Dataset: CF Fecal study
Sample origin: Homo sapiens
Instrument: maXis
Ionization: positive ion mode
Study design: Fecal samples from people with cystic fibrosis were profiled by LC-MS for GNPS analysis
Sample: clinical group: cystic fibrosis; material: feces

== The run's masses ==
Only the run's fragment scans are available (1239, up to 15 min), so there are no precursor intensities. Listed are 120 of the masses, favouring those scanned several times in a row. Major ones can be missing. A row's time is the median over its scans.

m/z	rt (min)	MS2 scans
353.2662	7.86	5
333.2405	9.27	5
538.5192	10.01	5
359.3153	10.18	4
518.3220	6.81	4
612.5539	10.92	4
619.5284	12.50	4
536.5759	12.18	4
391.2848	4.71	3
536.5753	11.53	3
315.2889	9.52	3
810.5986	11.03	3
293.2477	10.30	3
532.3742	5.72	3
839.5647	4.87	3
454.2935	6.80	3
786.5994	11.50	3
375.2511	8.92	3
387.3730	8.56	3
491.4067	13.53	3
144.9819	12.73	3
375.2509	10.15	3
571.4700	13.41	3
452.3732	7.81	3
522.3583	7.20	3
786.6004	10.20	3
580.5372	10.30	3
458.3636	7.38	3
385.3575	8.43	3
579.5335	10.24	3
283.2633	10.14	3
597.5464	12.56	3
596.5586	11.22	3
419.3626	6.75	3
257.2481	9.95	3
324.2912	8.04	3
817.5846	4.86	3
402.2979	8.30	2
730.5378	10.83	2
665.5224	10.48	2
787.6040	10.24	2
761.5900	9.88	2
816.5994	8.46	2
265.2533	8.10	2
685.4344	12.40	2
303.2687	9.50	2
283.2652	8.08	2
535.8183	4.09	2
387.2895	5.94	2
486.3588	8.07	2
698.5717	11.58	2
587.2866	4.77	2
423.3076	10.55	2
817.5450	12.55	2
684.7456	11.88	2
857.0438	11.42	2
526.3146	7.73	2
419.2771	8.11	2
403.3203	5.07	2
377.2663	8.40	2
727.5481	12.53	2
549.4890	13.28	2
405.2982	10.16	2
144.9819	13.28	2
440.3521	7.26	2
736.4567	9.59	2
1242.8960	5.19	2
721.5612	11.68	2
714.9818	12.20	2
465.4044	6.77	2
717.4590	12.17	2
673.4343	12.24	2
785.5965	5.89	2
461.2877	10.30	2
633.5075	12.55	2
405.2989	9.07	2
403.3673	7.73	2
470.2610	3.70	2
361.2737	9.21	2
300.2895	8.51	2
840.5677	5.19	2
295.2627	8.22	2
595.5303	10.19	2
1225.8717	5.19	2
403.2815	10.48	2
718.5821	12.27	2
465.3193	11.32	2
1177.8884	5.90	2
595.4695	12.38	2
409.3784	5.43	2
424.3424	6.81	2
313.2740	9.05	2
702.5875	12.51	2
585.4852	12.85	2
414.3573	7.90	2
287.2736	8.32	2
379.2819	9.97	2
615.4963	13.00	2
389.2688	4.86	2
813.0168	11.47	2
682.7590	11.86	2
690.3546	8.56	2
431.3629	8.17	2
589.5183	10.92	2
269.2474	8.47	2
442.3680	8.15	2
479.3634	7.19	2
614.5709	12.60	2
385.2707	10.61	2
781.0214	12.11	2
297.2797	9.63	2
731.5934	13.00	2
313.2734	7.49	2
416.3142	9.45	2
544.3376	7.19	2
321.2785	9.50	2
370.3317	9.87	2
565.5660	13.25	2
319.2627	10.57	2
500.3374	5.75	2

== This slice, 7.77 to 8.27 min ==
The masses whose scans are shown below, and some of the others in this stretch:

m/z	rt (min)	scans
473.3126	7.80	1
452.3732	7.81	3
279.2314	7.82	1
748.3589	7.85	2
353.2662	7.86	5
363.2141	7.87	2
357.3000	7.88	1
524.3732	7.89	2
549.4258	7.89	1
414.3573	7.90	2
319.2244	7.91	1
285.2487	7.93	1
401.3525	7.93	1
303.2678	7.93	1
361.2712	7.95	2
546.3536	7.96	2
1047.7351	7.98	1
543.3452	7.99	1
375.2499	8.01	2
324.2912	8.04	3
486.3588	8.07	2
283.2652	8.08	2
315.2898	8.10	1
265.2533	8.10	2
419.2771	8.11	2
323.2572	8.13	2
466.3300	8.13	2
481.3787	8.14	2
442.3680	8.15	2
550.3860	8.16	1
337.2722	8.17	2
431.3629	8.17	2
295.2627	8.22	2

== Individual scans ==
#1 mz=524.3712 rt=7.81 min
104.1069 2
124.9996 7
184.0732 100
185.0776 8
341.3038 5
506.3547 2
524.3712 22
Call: Level 3: LPC 18:0 | C26H54NO7P | [M+H]+. The spectrum gives chain length, not branching or attachment site.
Peak formulas, by exact mass:
- 524.3712 precursor
- 341.3038 C21H41O3+
- 184.0732 C5H15NO4P+
- 124.9996 C2H6O4P+

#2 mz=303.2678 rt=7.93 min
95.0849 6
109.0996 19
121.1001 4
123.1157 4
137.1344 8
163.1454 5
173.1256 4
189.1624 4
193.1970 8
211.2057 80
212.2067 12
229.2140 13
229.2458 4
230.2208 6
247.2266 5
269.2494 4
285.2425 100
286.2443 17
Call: Best ion formula, uncertain: C21H35O+. Another ion of the same compound would help confirm this. Some main peaks are unassigned, so the spectrum may be mixed.

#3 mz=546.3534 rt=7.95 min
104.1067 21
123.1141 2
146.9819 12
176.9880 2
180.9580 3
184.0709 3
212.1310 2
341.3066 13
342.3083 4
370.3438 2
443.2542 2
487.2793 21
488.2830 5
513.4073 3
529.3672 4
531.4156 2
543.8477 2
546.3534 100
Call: Appears at about the same time as scan 1, and together they fit one molecule, C26H54NO7P, as [M+H]+ there and [M+Na]+ here. Level 3: C26H54NO7P | [M+Na]+ | LPC 18:0 or isomer. Branching and the place of the chain on the backbone are not determined. Class: lysophosphatidylcholine.
Peak formulas, by exact mass:
- 546.3534 precursor
- 487.2793 C23H45NaO7P+ loss of C3H9N
- 443.2542 C21H41NaO6P+
- 146.9819 C2H5NaO4P+
- 104.1067 C5H14NO+

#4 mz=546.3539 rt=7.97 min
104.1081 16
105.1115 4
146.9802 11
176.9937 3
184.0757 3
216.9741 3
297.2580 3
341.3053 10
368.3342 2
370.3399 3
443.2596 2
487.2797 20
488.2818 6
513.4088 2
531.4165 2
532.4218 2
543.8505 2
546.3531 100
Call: Appears at about the same time as scan 1, and the two masses fit one molecule, C26H54NO7P, as [M+H]+ there and [M+Na]+ here. The ion is then C26H54NNaO7P+.

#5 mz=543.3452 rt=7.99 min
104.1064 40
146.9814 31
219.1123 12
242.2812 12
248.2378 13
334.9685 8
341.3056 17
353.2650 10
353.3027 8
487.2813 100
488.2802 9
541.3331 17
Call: Mass differences fit C4H8 to 487.2813. Fragments with one fitting formula: 104.1064 C5H14NO+. Possible markers: 104.1064 (choline). No formula scored well. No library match.

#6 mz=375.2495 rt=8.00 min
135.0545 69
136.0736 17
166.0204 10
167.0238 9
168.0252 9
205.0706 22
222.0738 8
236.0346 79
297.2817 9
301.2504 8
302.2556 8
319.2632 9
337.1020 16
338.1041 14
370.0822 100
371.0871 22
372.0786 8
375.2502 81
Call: Best ion formula, uncertain: C21H36NaO4+. This scan alone may not settle the call. Some main peaks are unassigned, so the spectrum may be mixed.

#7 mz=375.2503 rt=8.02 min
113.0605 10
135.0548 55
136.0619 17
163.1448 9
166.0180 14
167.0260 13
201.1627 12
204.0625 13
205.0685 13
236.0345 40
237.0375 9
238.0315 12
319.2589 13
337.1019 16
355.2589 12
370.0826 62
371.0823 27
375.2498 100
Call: Best ion formula, uncertain: C21H36NaO4+. This scan alone may not settle the call. Some main peaks are unassigned, so the spectrum may be mixed.

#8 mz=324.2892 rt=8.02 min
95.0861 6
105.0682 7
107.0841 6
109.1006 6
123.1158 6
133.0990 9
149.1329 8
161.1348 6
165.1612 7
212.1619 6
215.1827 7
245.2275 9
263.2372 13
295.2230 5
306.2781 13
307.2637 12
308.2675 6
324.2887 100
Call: Ion formula C20H38NO2+; adduct and structure open. This scan alone may not settle the call.

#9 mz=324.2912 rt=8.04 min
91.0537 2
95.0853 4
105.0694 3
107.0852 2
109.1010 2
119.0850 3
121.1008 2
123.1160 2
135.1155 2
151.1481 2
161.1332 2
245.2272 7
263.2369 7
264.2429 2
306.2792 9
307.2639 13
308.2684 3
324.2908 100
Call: Ion C20H38NO2+, likely [M+H]+ of C20H37NO2; structure open.
Peak formulas, by exact mass:
- 324.2908 precursor
- 307.2639 C20H35O2+ loss of NH3
- 306.2792 C20H36NO+ loss of H2O
- 263.2369 C18H31O+ loss of C2H7NO
- 245.2272 C18H29+
- 161.1332 C12H17+
- 151.1481 C11H19+
- 123.1160 C9H15+
- 121.1008 C9H13+
- 119.0850 C9H11+
- 109.1010 C8H13+
- 107.0852 C8H11+
- 105.0694 C8H9+
- 95.0853 C7H11+
- 91.0537 C7H7+

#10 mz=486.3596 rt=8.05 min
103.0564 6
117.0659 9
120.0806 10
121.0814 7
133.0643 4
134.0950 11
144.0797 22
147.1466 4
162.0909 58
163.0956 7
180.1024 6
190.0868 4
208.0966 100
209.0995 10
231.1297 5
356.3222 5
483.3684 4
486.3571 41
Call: Best ion formula, uncertain: C30H48NO4+.
Peak formulas, by exact mass:
- 486.3571 precursor
- 208.0966 C11H14NO3+
- 190.0868 C11H12NO2+
- 180.1024 C10H14NO2+
- 162.0909 C10H12NO+
- 144.0797 C10H10N+
- 133.0643 C9H9O+
- 120.0806 C8H10N+

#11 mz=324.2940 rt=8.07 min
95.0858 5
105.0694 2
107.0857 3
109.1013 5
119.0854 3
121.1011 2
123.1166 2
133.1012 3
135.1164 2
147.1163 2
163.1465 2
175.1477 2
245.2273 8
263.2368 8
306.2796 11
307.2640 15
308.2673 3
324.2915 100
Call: Fragments with one fitting formula: 123.1166 C9H15+, 121.1011 C9H13+, 119.0854 C9H11+, 109.1013 C8H13+, 107.0857 C8H11+, 105.0694 C8H9+, 95.0858 C7H11+. No formula scored well. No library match.

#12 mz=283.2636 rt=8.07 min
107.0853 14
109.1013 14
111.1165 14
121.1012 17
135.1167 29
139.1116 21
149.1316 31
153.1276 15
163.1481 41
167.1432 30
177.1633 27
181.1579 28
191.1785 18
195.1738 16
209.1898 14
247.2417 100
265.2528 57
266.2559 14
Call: Ion formula C18H35O2+; adduct and structure open.
Peak formulas, by exact mass:
- 265.2528 C18H33O+ loss of H2O
- 247.2417 C18H31+ loss of 2 H2O
- 209.1898 C14H25O+ loss of C4H10O
- 195.1738 C13H23O+ loss of C5H12O
- 181.1579 C12H21O+
- 167.1432 C11H19O+
- 153.1276 C10H17O+
- 149.1316 C11H17+
- 139.1116 C9H15O+
- 135.1167 C10H15+
- 121.1012 C9H13+
- 111.1165 C8H15+
- 109.1013 C8H13+
- 107.0853 C8H11+

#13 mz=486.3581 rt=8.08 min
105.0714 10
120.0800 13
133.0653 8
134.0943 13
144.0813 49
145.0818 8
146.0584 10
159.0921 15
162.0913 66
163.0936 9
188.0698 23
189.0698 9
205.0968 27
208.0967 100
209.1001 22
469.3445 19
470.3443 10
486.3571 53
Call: Best ion formula, uncertain: C30H48NO4+.
Peak formulas, by exact mass:
- 486.3571 precursor
- 208.0967 C11H14NO3+
- 189.0698 C15H9+
- 188.0698 C11H10NO2+
- 162.0913 C10H12NO+
- 144.0813 C10H10N+
- 133.0653 C9H9O+
- 120.0800 C8H10N+

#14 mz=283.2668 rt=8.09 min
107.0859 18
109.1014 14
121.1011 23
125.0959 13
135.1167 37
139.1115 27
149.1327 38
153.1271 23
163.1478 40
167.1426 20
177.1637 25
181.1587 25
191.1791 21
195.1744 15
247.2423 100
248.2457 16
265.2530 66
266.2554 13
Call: No formula scored well. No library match.

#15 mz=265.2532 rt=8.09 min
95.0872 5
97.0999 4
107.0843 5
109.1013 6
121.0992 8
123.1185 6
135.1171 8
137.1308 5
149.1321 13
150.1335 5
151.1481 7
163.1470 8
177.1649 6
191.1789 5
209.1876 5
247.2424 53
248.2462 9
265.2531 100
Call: Ion C18H33O+, likely [M+H]+ of C18H32O; structure open.
Peak formulas, by exact mass:
- 247.2424 C18H31+ loss of H2O
- 191.1789 C14H23+ loss of C4H10O
- 163.1470 C12H19+
- 151.1481 C11H19+
- 149.1321 C11H17+
- 135.1171 C10H15+
- 109.1013 C8H13+
- 107.0843 C8H11+

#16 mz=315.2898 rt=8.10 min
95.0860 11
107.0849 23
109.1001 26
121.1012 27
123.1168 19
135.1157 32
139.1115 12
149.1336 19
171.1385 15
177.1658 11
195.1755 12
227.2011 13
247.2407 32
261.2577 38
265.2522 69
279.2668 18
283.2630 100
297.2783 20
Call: Ion C19H39O3+, likely [M+H]+ of C19H38O3; structure open. Likely class: Fatty Acyls.
Peak formulas, by exact mass:
- 297.2783 C19H37O2+ loss of H2O
- 283.2630 C18H35O2+ loss of CH4O
- 279.2668 C19H35O+ loss of 2 H2O
- 265.2522 C18H33O+
- 261.2577 C19H33+ loss of 3 H2O
- 247.2407 C18H31+
- 227.2011 C14H27O2+ loss of C5H12O
- 171.1385 C10H19O2+
- 139.1115 C9H15O+
- 135.1157 C10H15+
- 123.1168 C9H15+
- 121.1012 C9H13+
- 109.1001 C8H13+
- 107.0849 C8H11+
- 95.0860 C7H11+

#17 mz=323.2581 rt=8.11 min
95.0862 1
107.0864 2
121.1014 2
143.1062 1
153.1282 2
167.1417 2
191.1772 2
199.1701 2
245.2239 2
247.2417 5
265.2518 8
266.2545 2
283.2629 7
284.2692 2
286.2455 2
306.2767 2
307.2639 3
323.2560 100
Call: Ion formula C20H35O3+; adduct and structure open. This scan alone may not settle the call.
Peak formulas, by exact mass:
- 323.2560 precursor
- 265.2518 C18H33O+ loss of C2H2O2
- 247.2417 C18H31+ loss of C2H4O3
- 199.1701 C12H23O2+
- 153.1282 C10H17O+
- 143.1062 C8H15O2+
- 121.1014 C9H13+
- 107.0864 C8H11+
- 95.0862 C7H11+

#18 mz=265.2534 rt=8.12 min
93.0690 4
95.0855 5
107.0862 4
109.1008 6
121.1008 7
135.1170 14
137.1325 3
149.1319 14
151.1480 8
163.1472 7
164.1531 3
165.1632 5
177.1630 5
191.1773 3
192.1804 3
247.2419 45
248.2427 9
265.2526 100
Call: Ion formula C18H33O+; adduct and structure open. Likely class: Fatty Acyls.
Peak formulas, by exact mass:
- 265.2526 precursor
- 247.2419 C18H31+ loss of H2O
- 177.1630 C13H21+ loss of C5H12O
- 165.1632 C12H21+
- 163.1472 C12H19+
- 151.1480 C11H19+
- 149.1319 C11H17+
- 137.1325 C10H17+
- 135.1170 C10H15+
- 121.1008 C9H13+
- 109.1008 C8H13+
- 107.0862 C8H11+
- 95.0855 C7H11+
- 93.0690 C7H9+

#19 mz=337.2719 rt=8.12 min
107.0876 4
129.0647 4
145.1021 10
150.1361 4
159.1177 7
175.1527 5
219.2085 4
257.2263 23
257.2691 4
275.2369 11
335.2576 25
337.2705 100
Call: Ion formula C19H38NaO3+; adduct and structure open. Another ion of the same compound would help confirm this.

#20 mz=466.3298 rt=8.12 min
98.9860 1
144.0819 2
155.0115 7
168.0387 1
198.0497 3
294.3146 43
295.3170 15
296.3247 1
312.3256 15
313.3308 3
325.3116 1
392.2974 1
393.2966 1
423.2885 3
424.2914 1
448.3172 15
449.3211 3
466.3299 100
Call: Ion C23H49NO6P+, likely [M+H]+ of C23H48NO6P; structure open. Likely class: Glycerophospholipids.
Peak formulas, by exact mass:
- 466.3299 precursor
- 448.3172 C23H47NO5P+ loss of H2O
- 423.2885 C21H44O6P+ loss of C2H5N
- 312.3256 C20H42NO+
- 294.3146 C20H40N+
Chance of each structure for C23H48NO6P [M+H]+:
- CCCCCCCCC=CCCCCCCCCNCCOP(=O)(O)OCC(O)CO (in silico) 0.09
- something else 0.91

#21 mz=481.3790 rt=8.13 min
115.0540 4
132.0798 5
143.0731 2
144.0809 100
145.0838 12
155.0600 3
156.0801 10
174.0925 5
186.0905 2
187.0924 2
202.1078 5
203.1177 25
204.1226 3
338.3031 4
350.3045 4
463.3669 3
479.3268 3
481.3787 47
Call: Ion C31H49N2O2+, likely [M+H]+ of C31H48N2O2; structure open.
Peak formulas, by exact mass:
- 481.3787 precursor
- 338.3031 C21H40NO2+
- 203.1177 C12H15N2O+
- 156.0801 C11H10N+
- 144.0809 C10H10N+
- 132.0798 C9H10N+

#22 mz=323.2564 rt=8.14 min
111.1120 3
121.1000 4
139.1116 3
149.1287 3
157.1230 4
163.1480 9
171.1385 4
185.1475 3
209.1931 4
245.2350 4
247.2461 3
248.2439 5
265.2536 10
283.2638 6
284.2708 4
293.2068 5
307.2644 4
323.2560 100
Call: Best ion formula, uncertain: C20H35O3+. This scan alone may not settle the call.

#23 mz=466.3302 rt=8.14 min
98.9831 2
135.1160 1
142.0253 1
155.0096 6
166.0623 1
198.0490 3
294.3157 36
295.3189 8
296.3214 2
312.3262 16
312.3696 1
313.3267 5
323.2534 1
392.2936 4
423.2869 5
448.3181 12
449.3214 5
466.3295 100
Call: Ion C23H49NO6P+, likely [M+H]+ of C23H48NO6P; structure open. Likely class: Glycerophospholipids.
Peak formulas, by exact mass:
- 466.3295 precursor
- 448.3181 C23H47NO5P+ loss of H2O
- 423.2869 C21H44O6P+ loss of C2H5N
- 392.2936 C20H43NO4P+ loss of C3H6O2
- 312.3262 C20H42NO+
- 294.3157 C20H40N+
- 155.0096 C3H8O5P+
- 135.1160 C10H15+
- 98.9831 H4O4P+
Chance of each structure for C23H48NO6P [M+H]+:
- CCCCCCCCC=CCCCCCCCCNCCOP(=O)(O)OCC(O)CO (in silico) 0.09
- something else 0.91

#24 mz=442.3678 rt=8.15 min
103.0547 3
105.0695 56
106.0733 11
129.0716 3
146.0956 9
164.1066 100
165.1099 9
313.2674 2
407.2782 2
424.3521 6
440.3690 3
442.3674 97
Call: Candidate ion formulas, none certain: C29H48NO2+ 0.78. Top candidate: [M+H]+ of C29H47NO2. If C29H48NO2+: peaks explained: 164.1066 C10H14NO+, 146.0956 C10H12N+, 105.0695 C8H9+. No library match.

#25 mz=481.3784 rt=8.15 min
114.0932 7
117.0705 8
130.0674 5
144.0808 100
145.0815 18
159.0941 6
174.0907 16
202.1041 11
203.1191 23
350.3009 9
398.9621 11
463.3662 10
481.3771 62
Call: Fragments with one fitting formula: 144.0808 C10H10N+, 117.0705 C9H9+. No formula scored well. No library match.

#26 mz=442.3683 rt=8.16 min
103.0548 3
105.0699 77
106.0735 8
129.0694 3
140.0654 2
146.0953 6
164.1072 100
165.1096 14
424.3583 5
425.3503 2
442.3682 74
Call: C29H48NO2+ fits the precursor's mass; [M+H]+ of C29H47NO2. Structure not assigned.
Peak formulas, by exact mass:
- 442.3682 precursor
- 424.3583 C29H46NO+ loss of H2O
- 164.1072 C10H14NO+
- 146.0953 C10H12N+
- 105.0699 C8H9+

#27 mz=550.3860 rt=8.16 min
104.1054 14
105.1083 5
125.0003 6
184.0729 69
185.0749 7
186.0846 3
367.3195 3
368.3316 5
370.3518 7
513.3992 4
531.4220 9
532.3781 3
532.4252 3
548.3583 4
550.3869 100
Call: lysophosphatidylcholine; LPC 20:1; C28H56NO7P; [M+H]+. The chain is known only by its carbons and double bonds.
Peak formulas, by exact mass:
- 550.3869 precursor
- 532.3781 C28H55NO6P+ loss of H2O
- 368.3316 C26H42N+
- 367.3195 C23H43O3+
- 184.0729 C5H15NO4P+
- 125.0003 C2H6O4P+

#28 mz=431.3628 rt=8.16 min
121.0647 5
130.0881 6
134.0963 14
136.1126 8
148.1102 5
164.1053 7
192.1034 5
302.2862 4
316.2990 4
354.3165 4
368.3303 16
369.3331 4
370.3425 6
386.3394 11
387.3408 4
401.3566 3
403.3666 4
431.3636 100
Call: Best ion formula, uncertain: C27H47N2O2+.
Peak formulas, by exact mass:
- 431.3636 precursor
- 403.3666 C26H47N2O+ loss of CO
- 386.3394 C26H44NO+ loss of CH3NO
- 368.3303 C26H42N+ loss of CH5NO2
- 354.3165 C25H40N+ loss of C2H7NO2
- 316.2990 C22H38N+
- 136.1126 C9H14N+
- 134.0963 C9H12N+
- 121.0647 C8H9O+
Chance of each structure for C27H46N2O2 [M+H]+:
- Solanocapsine, CC1CNC2C(C)C3C(CC4C5CCC6CC(N)CCC6(C)C5CCC43C)OC2(O)C1 0.22
- something else 0.78

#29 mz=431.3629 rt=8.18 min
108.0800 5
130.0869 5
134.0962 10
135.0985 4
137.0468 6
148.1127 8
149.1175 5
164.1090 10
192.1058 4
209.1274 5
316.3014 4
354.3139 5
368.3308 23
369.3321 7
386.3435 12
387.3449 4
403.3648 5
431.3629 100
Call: Best ion formula, uncertain: C27H47N2O2+.
Peak formulas, by exact mass:
- 431.3629 precursor
- 386.3435 C26H44NO+ loss of CH3NO
- 368.3308 C26H42N+ loss of CH5NO2
- 354.3139 C25H40N+ loss of C2H7NO2
- 316.3014 C22H38N+
- 209.1274 C11H17N2O2+
- 148.1127 C10H14N+
- 137.0468 C7H7NO2+•
- 134.0962 C9H12N+
- 130.0869 C6H12NO2+
- 108.0800 C7H10N+
Chance of each structure for C27H46N2O2 [M+H]+:
- Solanocapsine, CC1CNC2C(C)C3C(CC4C5CCC6CC(N)CCC6(C)C5CCC43C)OC2(O)C1 0.22
- something else 0.78

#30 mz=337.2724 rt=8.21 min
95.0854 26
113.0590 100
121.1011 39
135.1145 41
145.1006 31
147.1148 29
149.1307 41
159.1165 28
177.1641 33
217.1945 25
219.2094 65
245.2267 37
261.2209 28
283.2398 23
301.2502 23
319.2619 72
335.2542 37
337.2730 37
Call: Best ion formula, uncertain: C21H37O3+.
Peak formulas, by exact mass:
- 337.2730 precursor
- 319.2619 C21H35O2+ loss of H2O
- 261.2209 C18H29O+ loss of C3H8O2
- 245.2267 C18H29+ loss of C3H8O3
- 219.2094 C16H27+
- 217.1945 C16H25+
- 177.1641 C13H21+
- 159.1165 C12H15+
- 145.1006 C11H13+
- 121.1011 C9H13+
- 113.0590 C6H9O2+
- 95.0854 C7H11+

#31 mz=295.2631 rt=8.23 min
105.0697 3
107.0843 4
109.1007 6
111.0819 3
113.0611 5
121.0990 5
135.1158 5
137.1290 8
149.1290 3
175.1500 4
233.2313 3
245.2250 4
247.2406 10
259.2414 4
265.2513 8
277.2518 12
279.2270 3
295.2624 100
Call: A weak lead: FA 19:2, C19H34O2, [M+H]+.

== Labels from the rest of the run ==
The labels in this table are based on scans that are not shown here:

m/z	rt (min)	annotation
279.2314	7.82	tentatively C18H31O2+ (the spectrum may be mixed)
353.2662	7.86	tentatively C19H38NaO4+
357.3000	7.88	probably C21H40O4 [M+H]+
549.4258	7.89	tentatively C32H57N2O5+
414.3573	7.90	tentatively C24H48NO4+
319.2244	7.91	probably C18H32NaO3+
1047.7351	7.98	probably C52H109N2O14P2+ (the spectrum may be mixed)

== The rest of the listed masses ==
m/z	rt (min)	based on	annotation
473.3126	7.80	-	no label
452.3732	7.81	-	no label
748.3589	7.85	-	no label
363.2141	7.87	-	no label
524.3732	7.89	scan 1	LPC 18:0, C26H54NO7P [M+H]+
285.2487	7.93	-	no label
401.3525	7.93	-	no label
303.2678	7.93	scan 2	tentatively C21H35O+ (the spectrum may be mixed)
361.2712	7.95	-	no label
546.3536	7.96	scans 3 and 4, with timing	probably [M+Na]+ of the molecule that gives 524.3732 (LPC 18:0)
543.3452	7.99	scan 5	no label
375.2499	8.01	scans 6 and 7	tentatively C21H36NaO4+ (the spectrum may be mixed)
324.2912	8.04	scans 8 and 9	probably C20H37NO2 [M+H]+
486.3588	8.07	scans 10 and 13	tentatively C30H48NO4+
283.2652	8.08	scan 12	C18H35O2+
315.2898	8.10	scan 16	probably C19H38O3 [M+H]+
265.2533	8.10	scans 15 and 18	probably C18H32O [M+H]+
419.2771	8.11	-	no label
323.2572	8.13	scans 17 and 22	probably C20H35O3+
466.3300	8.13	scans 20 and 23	probably C23H48NO6P [M+H]+
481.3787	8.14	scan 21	probably C31H48N2O2 [M+H]+
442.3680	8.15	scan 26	probably C29H47NO2 [M+H]+
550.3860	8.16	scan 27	LPC 20:1, C28H56NO7P [M+H]+
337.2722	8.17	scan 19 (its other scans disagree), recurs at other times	probably C19H38NaO3+ (perhaps background, or a peak's tail)
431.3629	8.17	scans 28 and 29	tentatively C27H47N2O2+
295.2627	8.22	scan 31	tentatively FA 19:2, C19H34O2 [M+H]+

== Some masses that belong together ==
- At 7.89 min, 2 masses probably come from one molecule, LPC 18:0 (C26H54NO7P): 524.3732 [M+H]+ and 546.3536 [M+Na]+.